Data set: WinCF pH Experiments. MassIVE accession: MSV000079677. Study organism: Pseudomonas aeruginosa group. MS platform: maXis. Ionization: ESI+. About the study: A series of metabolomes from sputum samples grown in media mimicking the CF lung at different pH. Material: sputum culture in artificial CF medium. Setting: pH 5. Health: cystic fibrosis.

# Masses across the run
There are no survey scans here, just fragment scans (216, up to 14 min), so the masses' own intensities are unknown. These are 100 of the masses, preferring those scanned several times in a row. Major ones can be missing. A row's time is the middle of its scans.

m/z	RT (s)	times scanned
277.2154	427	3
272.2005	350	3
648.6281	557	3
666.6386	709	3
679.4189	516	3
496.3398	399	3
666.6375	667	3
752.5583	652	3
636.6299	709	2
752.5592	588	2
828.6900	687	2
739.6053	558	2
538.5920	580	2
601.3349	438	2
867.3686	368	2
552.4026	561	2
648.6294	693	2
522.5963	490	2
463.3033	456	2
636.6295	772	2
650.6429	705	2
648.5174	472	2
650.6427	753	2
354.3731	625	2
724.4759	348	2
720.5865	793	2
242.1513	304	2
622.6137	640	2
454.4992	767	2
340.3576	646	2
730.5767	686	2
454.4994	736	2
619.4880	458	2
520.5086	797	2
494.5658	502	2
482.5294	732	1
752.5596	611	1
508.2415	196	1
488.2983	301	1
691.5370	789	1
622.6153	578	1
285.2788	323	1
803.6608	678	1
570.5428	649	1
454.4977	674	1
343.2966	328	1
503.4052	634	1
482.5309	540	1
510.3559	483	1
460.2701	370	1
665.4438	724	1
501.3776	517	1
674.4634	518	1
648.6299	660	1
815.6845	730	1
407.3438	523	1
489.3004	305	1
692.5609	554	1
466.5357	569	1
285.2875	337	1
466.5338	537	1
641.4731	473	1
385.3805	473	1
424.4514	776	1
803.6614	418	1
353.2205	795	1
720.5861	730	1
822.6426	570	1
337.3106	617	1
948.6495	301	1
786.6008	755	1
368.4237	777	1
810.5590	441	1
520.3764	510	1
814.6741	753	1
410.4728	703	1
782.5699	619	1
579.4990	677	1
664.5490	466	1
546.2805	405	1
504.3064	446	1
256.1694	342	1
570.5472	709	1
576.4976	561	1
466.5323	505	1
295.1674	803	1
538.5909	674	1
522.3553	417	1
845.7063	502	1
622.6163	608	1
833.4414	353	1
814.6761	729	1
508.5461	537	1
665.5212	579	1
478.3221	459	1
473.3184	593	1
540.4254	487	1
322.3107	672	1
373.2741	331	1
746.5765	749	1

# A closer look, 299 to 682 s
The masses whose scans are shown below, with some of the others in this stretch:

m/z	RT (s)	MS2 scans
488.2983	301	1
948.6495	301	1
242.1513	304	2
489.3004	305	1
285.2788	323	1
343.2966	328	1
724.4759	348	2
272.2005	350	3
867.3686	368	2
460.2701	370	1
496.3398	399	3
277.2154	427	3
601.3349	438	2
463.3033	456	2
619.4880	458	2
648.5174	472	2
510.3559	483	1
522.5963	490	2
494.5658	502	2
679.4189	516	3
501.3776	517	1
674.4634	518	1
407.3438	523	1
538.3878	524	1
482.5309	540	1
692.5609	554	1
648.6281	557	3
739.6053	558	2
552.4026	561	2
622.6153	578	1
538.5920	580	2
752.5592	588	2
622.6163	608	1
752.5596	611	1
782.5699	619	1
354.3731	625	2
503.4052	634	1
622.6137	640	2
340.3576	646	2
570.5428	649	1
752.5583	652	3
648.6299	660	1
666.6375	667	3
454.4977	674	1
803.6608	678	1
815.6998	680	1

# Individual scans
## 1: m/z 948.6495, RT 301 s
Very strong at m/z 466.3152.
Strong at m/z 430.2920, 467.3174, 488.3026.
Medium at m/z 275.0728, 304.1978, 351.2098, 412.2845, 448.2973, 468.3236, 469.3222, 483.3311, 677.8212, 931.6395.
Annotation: Composition C52H90N3O12+; not identified further. Another ion of the same compound would help confirm this.
Peak formulas, by exact mass: 275.0728 C6H15N2O10+; 412.2845 C26H38NO3+; 466.3152 C26H44NO6+; 469.3222 C32H41N2O+; 483.3311 C27H47O7+

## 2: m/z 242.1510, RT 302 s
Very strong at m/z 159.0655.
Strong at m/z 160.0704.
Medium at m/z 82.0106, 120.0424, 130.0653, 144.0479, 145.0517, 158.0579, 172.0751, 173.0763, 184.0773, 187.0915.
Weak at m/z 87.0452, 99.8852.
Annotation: Formula: undetermined. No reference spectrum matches.

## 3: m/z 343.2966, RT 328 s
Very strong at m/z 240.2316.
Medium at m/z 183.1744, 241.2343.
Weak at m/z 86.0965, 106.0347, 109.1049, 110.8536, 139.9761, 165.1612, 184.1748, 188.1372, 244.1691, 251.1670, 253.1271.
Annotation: Composition C19H39N2O3+; not identified further.
Peak formulas, by exact mass: 86.0965 C5H12N+; 183.1744 C12H23O+; 240.2316 C15H30NO+

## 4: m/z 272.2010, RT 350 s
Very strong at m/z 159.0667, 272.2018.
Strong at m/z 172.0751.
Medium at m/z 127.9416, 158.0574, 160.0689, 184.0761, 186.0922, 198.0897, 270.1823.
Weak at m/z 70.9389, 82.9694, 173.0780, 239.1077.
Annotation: Tentatively 2-Nonylquinolin-4(1h)-One, CCCCCCCCCc1cc(=O)c2ccccc2[nH]1 or a related isomer (C18H25NO, [M+H]+).
Peak formulas, by exact mass: 159.0667 C10H9NO+•; 172.0751 C11H10NO+; 186.0922 C12H12NO+ loss of C6H14; 272.2018 C18H26NO+ (precursor)
Structure candidates for C18H25NO [M+H]+, most likely first: 2-Nonylquinolin-4(1h)-One, CCCCCCCCCc1cc(=O)c2ccccc2[nH]1, p=21%; 3-methyl-2-octyl-1H-quinolin-4-one, CCCCCCCCc1[nH]c2ccccc2c(=O)c1C, p=9%; none of these, p=70%

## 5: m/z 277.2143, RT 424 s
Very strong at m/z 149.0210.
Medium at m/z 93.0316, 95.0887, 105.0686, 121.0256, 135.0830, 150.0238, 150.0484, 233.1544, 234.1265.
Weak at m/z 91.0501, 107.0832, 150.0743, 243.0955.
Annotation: Tentative composition C18H29O2+. A better scan would help confirm this. Much of the strong signal is not assigned to this ion.

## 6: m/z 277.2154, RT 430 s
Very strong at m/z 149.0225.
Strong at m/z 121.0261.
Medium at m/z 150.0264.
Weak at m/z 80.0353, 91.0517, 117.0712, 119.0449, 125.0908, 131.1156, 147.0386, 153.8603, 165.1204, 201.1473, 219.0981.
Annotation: Tentative composition C18H29O2+. A better scan would help confirm this. Much of the strong signal is not assigned to this ion.

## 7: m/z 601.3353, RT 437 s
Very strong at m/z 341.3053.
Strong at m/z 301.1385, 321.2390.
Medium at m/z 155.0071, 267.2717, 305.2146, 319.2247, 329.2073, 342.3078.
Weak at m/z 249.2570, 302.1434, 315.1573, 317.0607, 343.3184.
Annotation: Likely the lipid LPI 18:0 (C27H53O12P, [M+H]+).

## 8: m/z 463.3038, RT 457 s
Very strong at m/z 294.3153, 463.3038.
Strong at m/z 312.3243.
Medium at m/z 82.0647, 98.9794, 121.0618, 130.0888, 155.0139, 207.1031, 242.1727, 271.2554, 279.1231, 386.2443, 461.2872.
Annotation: Fragments with one fitting formula: 82.0647 C5H8N+. Formula: undetermined. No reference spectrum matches.

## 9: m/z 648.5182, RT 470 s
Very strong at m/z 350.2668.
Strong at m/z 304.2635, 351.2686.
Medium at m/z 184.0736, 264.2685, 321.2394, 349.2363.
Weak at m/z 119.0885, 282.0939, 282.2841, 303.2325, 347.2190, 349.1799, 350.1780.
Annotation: Tentative composition C39H70NO6+.
Peak formulas, by exact mass: 264.2685 C18H34N+; 303.2325 C20H31O2+; 304.2635 C20H34NO+; 347.2190 C21H31O4+; 349.2363 C21H33O4+; 350.2668 C21H36NO3+

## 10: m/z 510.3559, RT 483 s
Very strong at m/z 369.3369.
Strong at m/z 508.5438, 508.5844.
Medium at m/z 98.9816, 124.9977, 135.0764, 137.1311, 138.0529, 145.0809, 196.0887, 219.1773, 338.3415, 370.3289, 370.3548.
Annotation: [M+H]+ of LPE 20:0, C25H52NO7P (rule-based lipid annotation). The spectrum gives chain length, not branching or attachment site.
Peak formulas, by exact mass: 338.3415 C22H44NO+; 369.3369 C23H45O3+; 370.3289 C22H44NO3+

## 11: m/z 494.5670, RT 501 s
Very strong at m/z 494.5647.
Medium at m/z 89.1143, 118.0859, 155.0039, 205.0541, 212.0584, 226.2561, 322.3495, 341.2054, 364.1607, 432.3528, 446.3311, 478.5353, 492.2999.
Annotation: Tentative composition C34H72N+. Much of the strong signal is not assigned to this ion.

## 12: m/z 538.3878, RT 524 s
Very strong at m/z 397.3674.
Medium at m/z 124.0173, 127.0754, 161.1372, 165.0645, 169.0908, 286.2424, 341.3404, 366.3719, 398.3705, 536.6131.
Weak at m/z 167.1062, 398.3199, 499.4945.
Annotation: LPE 22:0, C27H56NO7P, [M+H]+; lysophosphatidylethanolamine by its class-specific fragments. The spectrum gives chain length, not branching or attachment site.
Peak formulas, by exact mass: 127.0754 C7H11O2+; 167.1062 C10H15O2+; 341.3404 C22H45O2+; 366.3719 C24H48NO+; 397.3674 C25H49O3+

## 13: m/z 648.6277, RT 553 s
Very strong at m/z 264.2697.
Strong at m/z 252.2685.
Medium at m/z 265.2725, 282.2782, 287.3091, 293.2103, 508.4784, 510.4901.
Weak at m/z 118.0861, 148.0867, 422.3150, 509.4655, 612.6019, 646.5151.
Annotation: Cer 18:1;O2/24:1, C42H81NO3, [M+H]+; ceramide by its class-specific fragments.
Peak formulas, by exact mass: 118.0861 C5H12NO2+; 252.2685 C17H34N+; 264.2697 C18H34N+; 282.2782 C18H36NO+; 293.2103 C18H29O3+; 510.4901 C32H64NO3+

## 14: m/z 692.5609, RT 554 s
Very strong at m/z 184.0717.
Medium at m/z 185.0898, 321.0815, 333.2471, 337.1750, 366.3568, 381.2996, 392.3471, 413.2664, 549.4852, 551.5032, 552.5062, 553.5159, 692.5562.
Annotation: Level 3: PC O-30:0 | C38H78NO7P | [M+H]+. Only the total of carbons and double bonds is known.
Peak formulas, by exact mass: 337.1750 C15H30O6P+; 413.2664 C19H42O7P+; 549.4852 C35H65O4+; 551.5032 C35H67O4+; 553.5159 C35H69O4+; 692.5562 C38H79NO7P+ (precursor)

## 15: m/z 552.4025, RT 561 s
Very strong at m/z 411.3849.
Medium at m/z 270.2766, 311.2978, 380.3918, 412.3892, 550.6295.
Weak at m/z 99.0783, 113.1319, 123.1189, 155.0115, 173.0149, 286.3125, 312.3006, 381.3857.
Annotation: LPE 23:0, C28H58NO7P, [M+H]+; lysophosphatidylethanolamine by its class-specific fragments.
Peak formulas, by exact mass: 113.1319 C8H17+; 411.3849 C26H51O3+

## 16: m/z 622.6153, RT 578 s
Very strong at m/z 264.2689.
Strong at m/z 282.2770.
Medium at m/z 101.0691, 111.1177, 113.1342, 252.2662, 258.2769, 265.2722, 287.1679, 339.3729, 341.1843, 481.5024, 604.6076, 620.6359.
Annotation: Lipid: Cer 18:1;O2/22:0 (C40H79NO3, [M+H]+). Double-bond positions are not determined.
Peak formulas, by exact mass: 111.1177 C8H15+; 264.2689 C18H34N+; 282.2770 C18H36NO+

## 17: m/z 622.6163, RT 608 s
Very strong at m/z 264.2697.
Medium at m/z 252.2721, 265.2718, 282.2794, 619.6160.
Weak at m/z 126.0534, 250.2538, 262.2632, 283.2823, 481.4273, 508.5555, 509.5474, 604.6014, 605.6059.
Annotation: Lipid: Cer 18:1;O2/22:0 (C40H79NO3, [M+H]+). Double-bond positions are not determined.
Peak formulas, by exact mass: 250.2538 C17H32N+; 264.2697 C18H34N+; 282.2794 C18H36NO+; 604.6014 C40H78NO2+ loss of H2O

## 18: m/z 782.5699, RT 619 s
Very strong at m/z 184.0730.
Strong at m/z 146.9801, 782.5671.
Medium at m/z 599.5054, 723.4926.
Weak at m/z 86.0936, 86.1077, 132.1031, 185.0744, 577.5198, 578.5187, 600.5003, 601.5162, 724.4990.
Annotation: Composition C42H82NNaO8P+; not identified further. Class: Glycerophospholipids.
Peak formulas, by exact mass: 599.5054 C39H67O4+; 723.4926 C39H73NaO8P+ loss of C3H9N; 782.5671 C42H82NNaO8P+ (precursor)

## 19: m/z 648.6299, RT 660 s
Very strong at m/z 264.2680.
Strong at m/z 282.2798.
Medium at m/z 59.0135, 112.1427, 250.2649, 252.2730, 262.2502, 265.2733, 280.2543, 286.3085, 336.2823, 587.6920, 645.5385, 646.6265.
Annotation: Fragments are those of a ceramide. Mass fits Cer 18:1;O2/24:1, C42H81NO3, as [M+H]+.
Peak formulas, by exact mass: 59.0135 C2H3O2+; 264.2680 C18H34N+; 282.2798 C18H36NO+; 286.3085 C18H40NO+

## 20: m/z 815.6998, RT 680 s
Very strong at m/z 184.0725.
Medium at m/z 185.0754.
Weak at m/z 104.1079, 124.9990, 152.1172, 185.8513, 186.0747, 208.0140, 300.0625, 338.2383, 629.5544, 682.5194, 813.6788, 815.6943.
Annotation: Level 3: SM 42:1;O2 | C47H95N2O6P | [M+H]+. Sum composition; the individual chains are not resolved.
Peak formulas, by exact mass: 104.1079 C5H14NO+; 184.0725 C5H15NO4P+; 815.6943 C47H96N2O6P+ (precursor)

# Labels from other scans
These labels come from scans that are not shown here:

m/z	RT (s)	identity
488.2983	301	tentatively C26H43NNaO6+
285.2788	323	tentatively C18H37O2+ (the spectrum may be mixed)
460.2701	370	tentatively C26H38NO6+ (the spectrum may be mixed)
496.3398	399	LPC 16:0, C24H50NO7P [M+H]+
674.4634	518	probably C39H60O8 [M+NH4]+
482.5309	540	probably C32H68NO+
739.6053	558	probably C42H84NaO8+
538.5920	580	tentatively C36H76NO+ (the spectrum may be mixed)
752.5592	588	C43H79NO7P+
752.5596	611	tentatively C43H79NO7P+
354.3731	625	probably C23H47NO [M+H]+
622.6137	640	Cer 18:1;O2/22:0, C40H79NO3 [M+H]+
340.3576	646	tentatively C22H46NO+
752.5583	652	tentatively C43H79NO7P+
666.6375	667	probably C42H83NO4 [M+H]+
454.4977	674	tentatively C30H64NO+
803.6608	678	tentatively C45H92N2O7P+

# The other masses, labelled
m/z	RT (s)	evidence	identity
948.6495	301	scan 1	probably C52H90N3O12+
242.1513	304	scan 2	no label
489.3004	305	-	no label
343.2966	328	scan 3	C19H39N2O3+
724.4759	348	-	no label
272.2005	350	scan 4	tentatively 2-Nonylquinolin-4(1h)-One or an isomer, C18H25NO [M+H]+
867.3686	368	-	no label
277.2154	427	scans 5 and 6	tentatively C18H29O2+ (the spectrum may be mixed)
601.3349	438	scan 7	likely LPI 18:0, C27H53O12P [M+H]+
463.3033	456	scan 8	no label
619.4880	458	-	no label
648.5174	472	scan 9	tentatively C39H70NO6+
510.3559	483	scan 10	LPE 20:0, C25H52NO7P [M+H]+
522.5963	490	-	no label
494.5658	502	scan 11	tentatively C34H72N+ (the spectrum may be mixed)
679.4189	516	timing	probably [M+Na]+ of the molecule that gives 674.4634 (C39H60O8)
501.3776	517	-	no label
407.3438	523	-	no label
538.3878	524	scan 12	LPE 22:0, C27H56NO7P [M+H]+
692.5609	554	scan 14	PC O-30:0, C38H78NO7P [M+H]+
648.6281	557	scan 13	Cer 18:1;O2/24:1, C42H81NO3 [M+H]+
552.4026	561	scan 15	LPE 23:0, C28H58NO7P [M+H]+
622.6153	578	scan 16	Cer 18:1;O2/22:0, C40H79NO3 [M+H]+
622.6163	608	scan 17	Cer 18:1;O2/22:0, C40H79NO3 [M+H]+
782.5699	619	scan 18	C42H82NNaO8P+
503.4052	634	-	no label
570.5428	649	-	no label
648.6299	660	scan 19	Cer 18:1;O2/24:1, C42H81NO3 [M+H]+
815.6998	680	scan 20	SM 42:1;O2, C47H95N2O6P [M+H]+

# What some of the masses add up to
- At 518 s, 2 masses probably come from one molecule, C39H60O8: 674.4634 [M+NH4]+ and 679.4189 [M+Na]+.